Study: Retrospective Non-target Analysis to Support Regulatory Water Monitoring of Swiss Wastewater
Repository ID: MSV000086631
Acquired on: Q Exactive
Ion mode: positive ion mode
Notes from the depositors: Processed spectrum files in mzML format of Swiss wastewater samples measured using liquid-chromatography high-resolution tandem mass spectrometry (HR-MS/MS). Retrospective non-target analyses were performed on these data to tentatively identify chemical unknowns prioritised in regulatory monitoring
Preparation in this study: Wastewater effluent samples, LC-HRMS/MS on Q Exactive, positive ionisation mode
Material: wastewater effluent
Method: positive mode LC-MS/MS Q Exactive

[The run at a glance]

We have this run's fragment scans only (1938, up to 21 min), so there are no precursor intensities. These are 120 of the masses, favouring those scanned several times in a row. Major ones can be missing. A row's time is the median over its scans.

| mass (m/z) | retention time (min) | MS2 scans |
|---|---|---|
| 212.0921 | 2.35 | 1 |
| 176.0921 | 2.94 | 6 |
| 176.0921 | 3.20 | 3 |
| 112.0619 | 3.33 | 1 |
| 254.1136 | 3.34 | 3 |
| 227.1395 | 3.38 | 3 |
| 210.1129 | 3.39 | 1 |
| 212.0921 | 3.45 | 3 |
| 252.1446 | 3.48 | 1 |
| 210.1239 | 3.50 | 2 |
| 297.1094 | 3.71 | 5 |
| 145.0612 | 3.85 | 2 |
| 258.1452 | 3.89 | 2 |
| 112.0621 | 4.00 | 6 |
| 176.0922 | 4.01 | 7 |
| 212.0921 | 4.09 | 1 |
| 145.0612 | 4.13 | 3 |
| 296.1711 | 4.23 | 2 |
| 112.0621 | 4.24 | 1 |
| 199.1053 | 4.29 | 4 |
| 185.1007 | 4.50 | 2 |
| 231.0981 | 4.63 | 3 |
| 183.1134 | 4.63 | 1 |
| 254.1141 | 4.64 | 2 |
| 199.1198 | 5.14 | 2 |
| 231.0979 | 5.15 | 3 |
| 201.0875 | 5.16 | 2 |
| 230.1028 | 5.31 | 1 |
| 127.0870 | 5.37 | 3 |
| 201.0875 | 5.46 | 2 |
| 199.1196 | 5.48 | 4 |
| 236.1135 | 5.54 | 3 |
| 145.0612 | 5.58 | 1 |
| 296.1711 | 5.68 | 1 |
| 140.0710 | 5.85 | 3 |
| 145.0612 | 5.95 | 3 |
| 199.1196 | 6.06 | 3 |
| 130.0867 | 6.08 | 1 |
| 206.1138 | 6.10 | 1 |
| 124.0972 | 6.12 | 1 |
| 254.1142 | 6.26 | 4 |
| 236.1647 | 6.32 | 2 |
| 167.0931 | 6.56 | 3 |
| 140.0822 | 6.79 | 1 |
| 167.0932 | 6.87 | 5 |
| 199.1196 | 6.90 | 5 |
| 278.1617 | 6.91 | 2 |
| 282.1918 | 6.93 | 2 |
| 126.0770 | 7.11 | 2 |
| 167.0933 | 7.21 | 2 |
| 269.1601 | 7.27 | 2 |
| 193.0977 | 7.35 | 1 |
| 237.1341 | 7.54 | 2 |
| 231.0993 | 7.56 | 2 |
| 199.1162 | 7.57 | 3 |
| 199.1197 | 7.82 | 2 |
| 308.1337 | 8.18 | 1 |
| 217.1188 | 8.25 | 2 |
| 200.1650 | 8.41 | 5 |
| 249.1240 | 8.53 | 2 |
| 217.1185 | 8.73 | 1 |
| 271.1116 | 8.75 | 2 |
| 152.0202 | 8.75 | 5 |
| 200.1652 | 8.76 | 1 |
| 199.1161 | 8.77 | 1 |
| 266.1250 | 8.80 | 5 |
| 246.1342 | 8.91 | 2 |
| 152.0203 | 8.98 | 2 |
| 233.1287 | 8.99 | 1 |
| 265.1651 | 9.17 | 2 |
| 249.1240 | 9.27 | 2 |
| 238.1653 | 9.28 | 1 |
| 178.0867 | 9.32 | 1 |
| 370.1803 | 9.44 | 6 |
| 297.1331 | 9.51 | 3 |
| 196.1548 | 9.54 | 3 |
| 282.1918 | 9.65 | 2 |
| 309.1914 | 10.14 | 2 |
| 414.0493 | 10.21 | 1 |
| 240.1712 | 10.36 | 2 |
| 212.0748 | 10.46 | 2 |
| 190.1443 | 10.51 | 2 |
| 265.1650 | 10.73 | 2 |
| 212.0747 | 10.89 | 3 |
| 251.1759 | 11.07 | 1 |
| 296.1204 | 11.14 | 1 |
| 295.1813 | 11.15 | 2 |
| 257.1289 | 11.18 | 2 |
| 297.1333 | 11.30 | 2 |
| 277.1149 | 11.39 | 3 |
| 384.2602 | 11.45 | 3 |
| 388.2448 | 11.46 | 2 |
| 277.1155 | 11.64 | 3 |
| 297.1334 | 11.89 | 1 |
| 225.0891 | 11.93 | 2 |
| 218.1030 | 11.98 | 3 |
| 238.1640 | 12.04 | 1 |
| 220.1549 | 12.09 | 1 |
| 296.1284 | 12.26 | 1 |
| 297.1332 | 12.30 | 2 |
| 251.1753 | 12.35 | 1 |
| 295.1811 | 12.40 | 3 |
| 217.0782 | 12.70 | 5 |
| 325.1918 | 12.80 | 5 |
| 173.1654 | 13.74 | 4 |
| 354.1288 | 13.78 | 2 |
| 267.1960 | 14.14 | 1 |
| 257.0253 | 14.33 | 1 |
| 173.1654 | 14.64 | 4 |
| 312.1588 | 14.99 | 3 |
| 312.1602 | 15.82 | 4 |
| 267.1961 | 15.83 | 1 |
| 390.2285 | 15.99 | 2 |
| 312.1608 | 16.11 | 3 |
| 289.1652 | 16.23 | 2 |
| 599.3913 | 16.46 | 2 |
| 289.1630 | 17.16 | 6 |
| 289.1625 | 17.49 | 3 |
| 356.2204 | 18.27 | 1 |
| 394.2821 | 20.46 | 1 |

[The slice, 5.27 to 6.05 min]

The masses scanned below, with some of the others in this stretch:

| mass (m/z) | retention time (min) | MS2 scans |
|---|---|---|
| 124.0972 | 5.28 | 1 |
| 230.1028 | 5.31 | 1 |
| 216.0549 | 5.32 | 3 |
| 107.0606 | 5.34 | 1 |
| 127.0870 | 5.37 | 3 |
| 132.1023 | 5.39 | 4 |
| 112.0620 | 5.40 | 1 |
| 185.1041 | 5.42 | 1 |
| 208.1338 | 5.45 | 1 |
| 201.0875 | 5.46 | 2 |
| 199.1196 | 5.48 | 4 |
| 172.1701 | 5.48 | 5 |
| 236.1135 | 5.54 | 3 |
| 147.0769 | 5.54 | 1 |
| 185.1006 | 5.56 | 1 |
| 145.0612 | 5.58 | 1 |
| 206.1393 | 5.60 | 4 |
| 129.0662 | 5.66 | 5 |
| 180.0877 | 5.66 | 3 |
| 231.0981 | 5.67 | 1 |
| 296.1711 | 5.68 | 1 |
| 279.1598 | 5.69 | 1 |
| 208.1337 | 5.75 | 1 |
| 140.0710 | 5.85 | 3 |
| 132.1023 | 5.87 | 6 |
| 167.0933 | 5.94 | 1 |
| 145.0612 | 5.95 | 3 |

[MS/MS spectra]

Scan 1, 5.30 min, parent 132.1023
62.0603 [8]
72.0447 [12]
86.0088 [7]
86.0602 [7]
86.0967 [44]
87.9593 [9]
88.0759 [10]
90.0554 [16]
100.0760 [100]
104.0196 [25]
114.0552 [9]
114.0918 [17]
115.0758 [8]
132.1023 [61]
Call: Ion C6H14NO2+, likely [M+H]+ of C6H13NO2; structure open. (p = 0.99).
Candidates for C6H13NO2 [M+H]+, with the chance of each:
Leucine, CC(C)CC(N)C(=O)O: 0.13
NAE 4:0, CCCC(=O)NCCO: 0.05
N-(2-hydroxyethyl)-2-methylpropanamide, CC(C)C(=O)NCCO: 0.03
other: 0.79
Peaks:
62.0603 C2H8NO+ (loss of C4H6O)
72.0447 C3H6NO+ (loss of C3H8O)
86.0602 C4H8NO+ (loss of C2H6O)
86.0967 C5H12N+ (loss of CH2O2)
88.0759 C4H10NO+ (loss of C2H4O)
90.0554 C3H8NO2+ (loss of C3H6)
100.0760 C5H10NO+ (loss of CH4O)
114.0918 C6H12NO+ (loss of H2O)
115.0758 C6H11O2+ (loss of NH3)
132.1023 C6H14NO2+ (precursor)

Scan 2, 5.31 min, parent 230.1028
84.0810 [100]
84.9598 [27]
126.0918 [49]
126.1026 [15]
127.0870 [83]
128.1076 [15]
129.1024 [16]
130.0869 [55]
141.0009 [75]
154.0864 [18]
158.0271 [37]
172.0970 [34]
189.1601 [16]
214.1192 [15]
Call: Tentative composition C10H16NO5+. (p = 0.57).
Peaks:
84.0810 C5H10N+
126.0918 C7H12NO+
128.1076 C7H14NO+
130.0869 C6H12NO2+
154.0864 C8H12NO2+ (loss of C2H4O3)
172.0970 C8H14NO3+ (loss of C2H2O2)

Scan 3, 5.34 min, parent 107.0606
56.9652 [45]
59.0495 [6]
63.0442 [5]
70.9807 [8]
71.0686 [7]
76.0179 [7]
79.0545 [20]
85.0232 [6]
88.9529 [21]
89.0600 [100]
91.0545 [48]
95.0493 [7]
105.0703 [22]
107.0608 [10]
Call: Tentative composition C6H7N2+. The call may need more than this one scan. Some main peaks are unassigned, so the spectrum may be mixed.

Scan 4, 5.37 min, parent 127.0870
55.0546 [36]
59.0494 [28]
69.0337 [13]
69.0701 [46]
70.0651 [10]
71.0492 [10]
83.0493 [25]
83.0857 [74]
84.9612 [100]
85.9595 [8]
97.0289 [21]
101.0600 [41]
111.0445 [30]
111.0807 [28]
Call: Tentative composition C6H11N2O+.

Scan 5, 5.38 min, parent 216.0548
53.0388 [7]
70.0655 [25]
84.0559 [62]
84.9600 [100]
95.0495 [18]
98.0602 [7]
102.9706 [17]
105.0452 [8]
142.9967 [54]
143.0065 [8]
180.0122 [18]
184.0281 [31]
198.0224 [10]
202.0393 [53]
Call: Losses from the precursor: CH4O to 184.0281. Small ions: 105.0452 C6H5N2+, 98.0602 C5H8NO+, 95.0495 C6H7O+, 84.0559 C3H6N3+, 70.0655 C4H8N+, 53.0388 C4H5+.

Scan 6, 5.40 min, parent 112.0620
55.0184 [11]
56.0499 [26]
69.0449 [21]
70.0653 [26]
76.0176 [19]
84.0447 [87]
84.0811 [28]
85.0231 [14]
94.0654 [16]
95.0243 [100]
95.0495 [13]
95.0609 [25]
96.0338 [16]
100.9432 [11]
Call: Composition C3H6N5+; not identified further.

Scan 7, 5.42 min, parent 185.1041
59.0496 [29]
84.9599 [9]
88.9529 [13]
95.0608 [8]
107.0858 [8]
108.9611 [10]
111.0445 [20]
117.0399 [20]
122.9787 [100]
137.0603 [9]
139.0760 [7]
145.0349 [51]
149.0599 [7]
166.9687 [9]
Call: Tentative composition C7H13N4O2+. The call may need more than this one scan. Some main peaks are unassigned, so the spectrum may be mixed.

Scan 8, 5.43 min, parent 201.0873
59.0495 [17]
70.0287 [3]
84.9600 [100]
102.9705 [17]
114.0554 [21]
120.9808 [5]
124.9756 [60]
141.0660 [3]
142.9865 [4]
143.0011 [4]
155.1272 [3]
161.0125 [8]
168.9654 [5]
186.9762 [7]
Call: Composition C8H13N2O4+; not identified further. A better scan would help confirm this. Some main peaks are unassigned, so the spectrum may be mixed.

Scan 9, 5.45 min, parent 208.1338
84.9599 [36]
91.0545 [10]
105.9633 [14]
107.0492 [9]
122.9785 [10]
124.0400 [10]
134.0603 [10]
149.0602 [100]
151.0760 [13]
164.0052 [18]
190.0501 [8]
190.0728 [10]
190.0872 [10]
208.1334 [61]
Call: Composition C12H18NO2+; not identified further. (p = 0.99).
Peaks:
91.0545 C7H7+
107.0492 C7H7O+
124.0400 C6H6NO2+ (loss of C6H12)
134.0603 C8H8NO+ (loss of C4H10O)
149.0602 C9H9O2+ (loss of C3H9N)
151.0760 C9H11O2+ (loss of C3H7N)
208.1334 C12H18NO2+ (precursor)

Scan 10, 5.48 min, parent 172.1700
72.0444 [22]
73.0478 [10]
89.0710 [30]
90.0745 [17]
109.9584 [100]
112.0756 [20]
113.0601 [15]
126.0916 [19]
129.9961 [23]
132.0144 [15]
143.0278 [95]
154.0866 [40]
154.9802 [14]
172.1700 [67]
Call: Tentative composition C10H22NO+. A better scan would help confirm this.

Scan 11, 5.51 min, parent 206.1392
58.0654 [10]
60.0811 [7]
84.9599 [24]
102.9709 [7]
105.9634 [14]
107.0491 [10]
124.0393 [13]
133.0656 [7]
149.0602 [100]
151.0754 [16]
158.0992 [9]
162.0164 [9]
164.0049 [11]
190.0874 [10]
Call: Tentative composition C9H20NO4+. A better scan would help confirm this. Some main peaks are unassigned, so the spectrum may be mixed.

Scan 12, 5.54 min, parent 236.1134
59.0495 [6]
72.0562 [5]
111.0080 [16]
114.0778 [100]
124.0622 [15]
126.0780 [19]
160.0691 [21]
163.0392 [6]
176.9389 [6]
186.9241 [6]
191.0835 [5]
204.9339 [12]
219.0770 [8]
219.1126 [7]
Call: Small ions: 72.0562 C2H6N3+, 59.0495 C3H7O+.

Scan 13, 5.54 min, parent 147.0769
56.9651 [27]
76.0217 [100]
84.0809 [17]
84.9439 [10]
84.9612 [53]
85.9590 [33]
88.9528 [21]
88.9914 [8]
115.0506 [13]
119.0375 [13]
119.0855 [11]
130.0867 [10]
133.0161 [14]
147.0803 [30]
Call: Composition C5H11N2O3+; not identified further. A better scan would help confirm this. Some main peaks are unassigned, so the spectrum may be mixed.

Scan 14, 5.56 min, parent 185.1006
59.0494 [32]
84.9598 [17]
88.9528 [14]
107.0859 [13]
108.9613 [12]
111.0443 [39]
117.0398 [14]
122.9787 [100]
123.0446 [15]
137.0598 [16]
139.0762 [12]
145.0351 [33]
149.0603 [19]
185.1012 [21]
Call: Tentative composition C9H14NO3+. The selected precursor is its M+1 isotope peak.

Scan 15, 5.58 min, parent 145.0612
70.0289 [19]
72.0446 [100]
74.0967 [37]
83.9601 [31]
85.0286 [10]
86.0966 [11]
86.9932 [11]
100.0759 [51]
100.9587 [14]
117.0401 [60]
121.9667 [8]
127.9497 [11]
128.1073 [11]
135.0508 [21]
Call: Tentative composition C5H9N2O3+. A better scan would help confirm this. Some main peaks are unassigned, so the spectrum may be mixed.

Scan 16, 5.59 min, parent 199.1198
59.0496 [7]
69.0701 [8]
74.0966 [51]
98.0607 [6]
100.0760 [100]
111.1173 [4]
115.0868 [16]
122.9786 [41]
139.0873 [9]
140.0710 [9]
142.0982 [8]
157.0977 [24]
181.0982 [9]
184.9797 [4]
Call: Ion C8H15N4O2+, likely [M+H]+ of C8H14N4O2; structure open. (p = 0.83).
Peaks:
59.0496 C3H7O+
69.0701 C5H9+
74.0966 C4H12N+
98.0607 C5H8NO+
100.0760 C5H10NO+ (loss of C3H5N3O)
115.0868 C5H11N2O+ (loss of C3H4N2O)
139.0873 C7H11N2O+ (loss of CH4N2O)
140.0710 C7H10NO2+ (loss of CH5N3)
142.0982 C6H12N3O+ (loss of C2H3NO)
157.0977 C7H13N2O2+ (loss of CH2N2)

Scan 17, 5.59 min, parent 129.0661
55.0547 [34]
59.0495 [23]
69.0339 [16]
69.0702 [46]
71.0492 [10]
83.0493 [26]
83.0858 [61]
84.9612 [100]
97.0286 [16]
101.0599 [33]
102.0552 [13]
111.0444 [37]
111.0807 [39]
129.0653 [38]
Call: Composition C5H9N2O2+; not identified further.

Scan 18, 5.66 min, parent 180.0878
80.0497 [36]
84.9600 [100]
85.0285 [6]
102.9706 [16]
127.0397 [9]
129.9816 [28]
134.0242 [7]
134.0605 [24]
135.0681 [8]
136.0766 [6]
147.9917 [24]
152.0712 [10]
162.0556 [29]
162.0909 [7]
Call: Unassigned.

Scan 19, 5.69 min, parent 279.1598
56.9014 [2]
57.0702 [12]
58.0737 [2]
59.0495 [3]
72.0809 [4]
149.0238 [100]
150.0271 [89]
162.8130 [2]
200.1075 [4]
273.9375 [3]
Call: Ion C16H23O4+, likely [M+H]+ of C16H22O4; structure open. (p = 0.96).
Peaks:
57.0702 C4H9+
149.0238 C8H5O3+

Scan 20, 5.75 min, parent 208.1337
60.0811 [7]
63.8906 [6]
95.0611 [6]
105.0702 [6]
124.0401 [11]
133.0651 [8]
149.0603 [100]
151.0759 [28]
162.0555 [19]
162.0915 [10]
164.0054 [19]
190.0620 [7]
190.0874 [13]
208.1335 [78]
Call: Composition C12H18NO2+; not identified further. (p = 1.00).
Peaks:
60.0811 C3H10N+
105.0702 C8H9+
124.0401 C6H6NO2+ (loss of C6H12)
133.0651 C9H9O+ (loss of C3H9NO)
149.0603 C9H9O2+ (loss of C3H9N)
151.0759 C9H11O2+ (loss of C3H7N)
162.0915 C10H12NO+ (loss of C2H6O)
208.1335 C12H18NO2+ (precursor)

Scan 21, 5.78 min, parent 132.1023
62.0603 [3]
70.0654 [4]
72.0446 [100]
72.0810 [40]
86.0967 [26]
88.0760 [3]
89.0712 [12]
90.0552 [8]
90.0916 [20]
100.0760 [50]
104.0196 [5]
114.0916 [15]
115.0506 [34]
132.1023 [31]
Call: Ion C6H14NO2+, likely [M+H]+ of C6H13NO2; structure open. (p = 0.98).
Peaks:
70.0654 C4H8N+ (loss of C2H6O2)
72.0446 C3H6NO+ (loss of C3H8O)
72.0810 C4H10N+ (loss of C2H4O2)
86.0967 C5H12N+ (loss of CH2O2)
90.0552 C3H8NO2+ (loss of C3H6)
90.0916 C4H12NO+ (loss of C2H2O)
100.0760 C5H10NO+ (loss of CH4O)
114.0916 C6H12NO+ (loss of H2O)
132.1023 C6H14NO2+ (precursor)

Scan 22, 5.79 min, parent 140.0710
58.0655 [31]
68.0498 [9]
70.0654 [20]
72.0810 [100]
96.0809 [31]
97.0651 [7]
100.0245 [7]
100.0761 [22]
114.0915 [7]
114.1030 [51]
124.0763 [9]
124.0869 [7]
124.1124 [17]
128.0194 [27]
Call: Composition C7H10NO2+; not identified further. (p = 0.98).
Peaks:
58.0655 C3H8N+ (loss of C4H2O2)
68.0498 C4H6N+ (loss of C3H4O2)
70.0654 C4H8N+ (loss of C3H2O2)
96.0809 C6H10N+ (loss of CO2)
97.0651 C6H9O+ (loss of HNCO)

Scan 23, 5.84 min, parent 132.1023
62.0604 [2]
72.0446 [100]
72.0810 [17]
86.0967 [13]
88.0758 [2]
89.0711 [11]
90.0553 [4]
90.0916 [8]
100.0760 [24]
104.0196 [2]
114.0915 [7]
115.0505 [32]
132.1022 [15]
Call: Ion C6H14NO2+, likely [M+H]+ of C6H13NO2; structure open. (p = 0.98).
Peaks:
72.0446 C3H6NO+ (loss of C3H8O)
72.0810 C4H10N+ (loss of C2H4O2)
86.0967 C5H12N+ (loss of CH2O2)
90.0553 C3H8NO2+ (loss of C3H6)
90.0916 C4H12NO+ (loss of C2H2O)
100.0760 C5H10NO+ (loss of CH4O)
114.0915 C6H12NO+ (loss of H2O)
132.1022 C6H14NO2+ (precursor)

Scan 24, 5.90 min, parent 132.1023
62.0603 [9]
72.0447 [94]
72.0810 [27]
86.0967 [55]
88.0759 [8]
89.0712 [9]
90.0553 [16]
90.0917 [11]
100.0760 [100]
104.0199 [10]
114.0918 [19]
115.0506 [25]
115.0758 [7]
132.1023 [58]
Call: Ion C6H14NO2+, likely [M+H]+ of C6H13NO2; structure open. (p = 0.98).
Peaks:
62.0603 C2H8NO+ (loss of C4H6O)
72.0447 C3H6NO+ (loss of C3H8O)
72.0810 C4H10N+ (loss of C2H4O2)
86.0967 C5H12N+ (loss of CH2O2)
88.0759 C4H10NO+ (loss of C2H4O)
90.0553 C3H8NO2+ (loss of C3H6)
90.0917 C4H12NO+ (loss of C2H2O)
100.0760 C5H10NO+ (loss of CH4O)
114.0918 C6H12NO+ (loss of H2O)
115.0758 C6H11O2+ (loss of NH3)
132.1023 C6H14NO2+ (precursor)

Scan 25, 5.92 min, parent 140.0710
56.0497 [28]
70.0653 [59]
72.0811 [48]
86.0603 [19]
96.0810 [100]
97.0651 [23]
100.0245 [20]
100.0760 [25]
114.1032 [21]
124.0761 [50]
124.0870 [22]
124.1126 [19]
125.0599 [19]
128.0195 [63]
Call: Composition C7H10NO2+; not identified further. (p = 0.98).
Peaks:
56.0497 C3H6N+ (loss of C4H4O2)
70.0653 C4H8N+ (loss of C3H2O2)
86.0603 C4H8NO+ (loss of C3H2O)
96.0810 C6H10N+ (loss of CO2)
97.0651 C6H9O+ (loss of HNCO)

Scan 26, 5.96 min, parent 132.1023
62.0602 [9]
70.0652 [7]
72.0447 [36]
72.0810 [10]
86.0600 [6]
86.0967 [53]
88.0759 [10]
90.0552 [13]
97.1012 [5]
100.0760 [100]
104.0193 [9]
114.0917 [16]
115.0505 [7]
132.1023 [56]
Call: Ion C6H14NO2+, likely [M+H]+ of C6H13NO2; structure open. (p = 0.98).
Candidates for C6H13NO2 [M+H]+, with the chance of each:
Leucine, CC(C)CC(N)C(=O)O: 0.13
NAE 4:0, CCCC(=O)NCCO: 0.05
N-(2-hydroxyethyl)-2-methylpropanamide, CC(C)C(=O)NCCO: 0.03
other: 0.79
Peaks:
62.0602 C2H8NO+ (loss of C4H6O)
70.0652 C4H8N+ (loss of C2H6O2)
72.0447 C3H6NO+ (loss of C3H8O)
72.0810 C4H10N+ (loss of C2H4O2)
86.0600 C4H8NO+ (loss of C2H6O)
86.0967 C5H12N+ (loss of CH2O2)
88.0759 C4H10NO+ (loss of C2H4O)
90.0552 C3H8NO2+ (loss of C3H6)
100.0760 C5H10NO+ (loss of CH4O)
114.0917 C6H12NO+ (loss of H2O)
132.1023 C6H14NO2+ (precursor)

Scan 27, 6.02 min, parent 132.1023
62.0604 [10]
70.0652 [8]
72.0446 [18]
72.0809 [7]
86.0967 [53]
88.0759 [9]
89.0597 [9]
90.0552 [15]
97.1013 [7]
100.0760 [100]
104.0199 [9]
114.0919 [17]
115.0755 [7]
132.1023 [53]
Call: Ion C6H14NO2+, likely [M+H]+ of C6H13NO2; structure open. (p = 0.99).
Candidates for C6H13NO2 [M+H]+, with the chance of each:
Leucine, CC(C)CC(N)C(=O)O: 0.13
NAE 4:0, CCCC(=O)NCCO: 0.05
N-(2-hydroxyethyl)-2-methylpropanamide, CC(C)C(=O)NCCO: 0.03
other: 0.79
Peaks:
62.0604 C2H8NO+ (loss of C4H6O)
70.0652 C4H8N+ (loss of C2H6O2)
72.0446 C3H6NO+ (loss of C3H8O)
72.0809 C4H10N+ (loss of C2H4O2)
86.0967 C5H12N+ (loss of CH2O2)
88.0759 C4H10NO+ (loss of C2H4O)
89.0597 C4H9O2+ (loss of C2H5N)
90.0552 C3H8NO2+ (loss of C3H6)
100.0760 C5H10NO+ (loss of CH4O)
114.0919 C6H12NO+ (loss of H2O)
115.0755 C6H11O2+ (loss of NH3)
132.1023 C6H14NO2+ (precursor)

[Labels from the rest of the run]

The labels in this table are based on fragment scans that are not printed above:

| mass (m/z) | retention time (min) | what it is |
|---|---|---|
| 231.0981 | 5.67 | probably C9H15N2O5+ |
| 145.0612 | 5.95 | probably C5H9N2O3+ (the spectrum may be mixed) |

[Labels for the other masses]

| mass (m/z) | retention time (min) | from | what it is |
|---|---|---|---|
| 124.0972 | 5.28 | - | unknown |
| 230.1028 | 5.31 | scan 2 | tentatively C10H16NO5+ |
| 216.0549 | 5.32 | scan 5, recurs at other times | unknown (perhaps background, or a peak's tail) |
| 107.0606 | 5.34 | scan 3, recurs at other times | tentatively C6H7N2+ (the spectrum may be mixed) (perhaps background, or a peak's tail) |
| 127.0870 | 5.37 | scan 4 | tentatively C6H11N2O+ |
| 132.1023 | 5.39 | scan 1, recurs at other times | probably C6H13NO2 [M+H]+ (perhaps background, or a peak's tail) |
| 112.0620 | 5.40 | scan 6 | probably C3H6N5+ |
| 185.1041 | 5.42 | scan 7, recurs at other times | tentatively C7H13N4O2+ (the spectrum may be mixed) (perhaps background, or a peak's tail) |
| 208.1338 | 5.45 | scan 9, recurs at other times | C12H18NO2+ (perhaps background, or a peak's tail) |
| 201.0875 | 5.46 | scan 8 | probably C8H13N2O4+ (the spectrum may be mixed) |
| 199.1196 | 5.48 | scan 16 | probably C8H14N4O2 [M+H]+ |
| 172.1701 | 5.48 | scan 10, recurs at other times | tentatively C10H22NO+ (perhaps background, or a peak's tail) |
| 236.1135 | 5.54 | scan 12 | unknown |
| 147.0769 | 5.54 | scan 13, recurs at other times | probably C5H11N2O3+ (the spectrum may be mixed) (perhaps background, or a peak's tail) |
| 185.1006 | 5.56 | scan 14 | perhaps an isotope peak of C9H14NO3+ |
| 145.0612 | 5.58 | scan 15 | tentatively C5H9N2O3+ (the spectrum may be mixed) |
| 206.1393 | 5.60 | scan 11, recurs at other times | tentatively C9H20NO4+ (the spectrum may be mixed) (perhaps background, or a peak's tail) |
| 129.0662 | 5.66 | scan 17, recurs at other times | probably C5H9N2O2+ (perhaps background, or a peak's tail) |
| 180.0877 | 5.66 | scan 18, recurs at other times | unknown (perhaps background, or a peak's tail) |
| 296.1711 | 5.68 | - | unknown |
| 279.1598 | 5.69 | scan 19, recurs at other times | probably C16H22O4 [M+H]+ (perhaps background, or a peak's tail) |
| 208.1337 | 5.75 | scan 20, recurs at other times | C12H18NO2+ (perhaps background, or a peak's tail) |
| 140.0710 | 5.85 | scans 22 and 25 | C7H10NO2+ |
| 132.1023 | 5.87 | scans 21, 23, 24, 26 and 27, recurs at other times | probably C6H13NO2 [M+H]+ (perhaps background, or a peak's tail) |
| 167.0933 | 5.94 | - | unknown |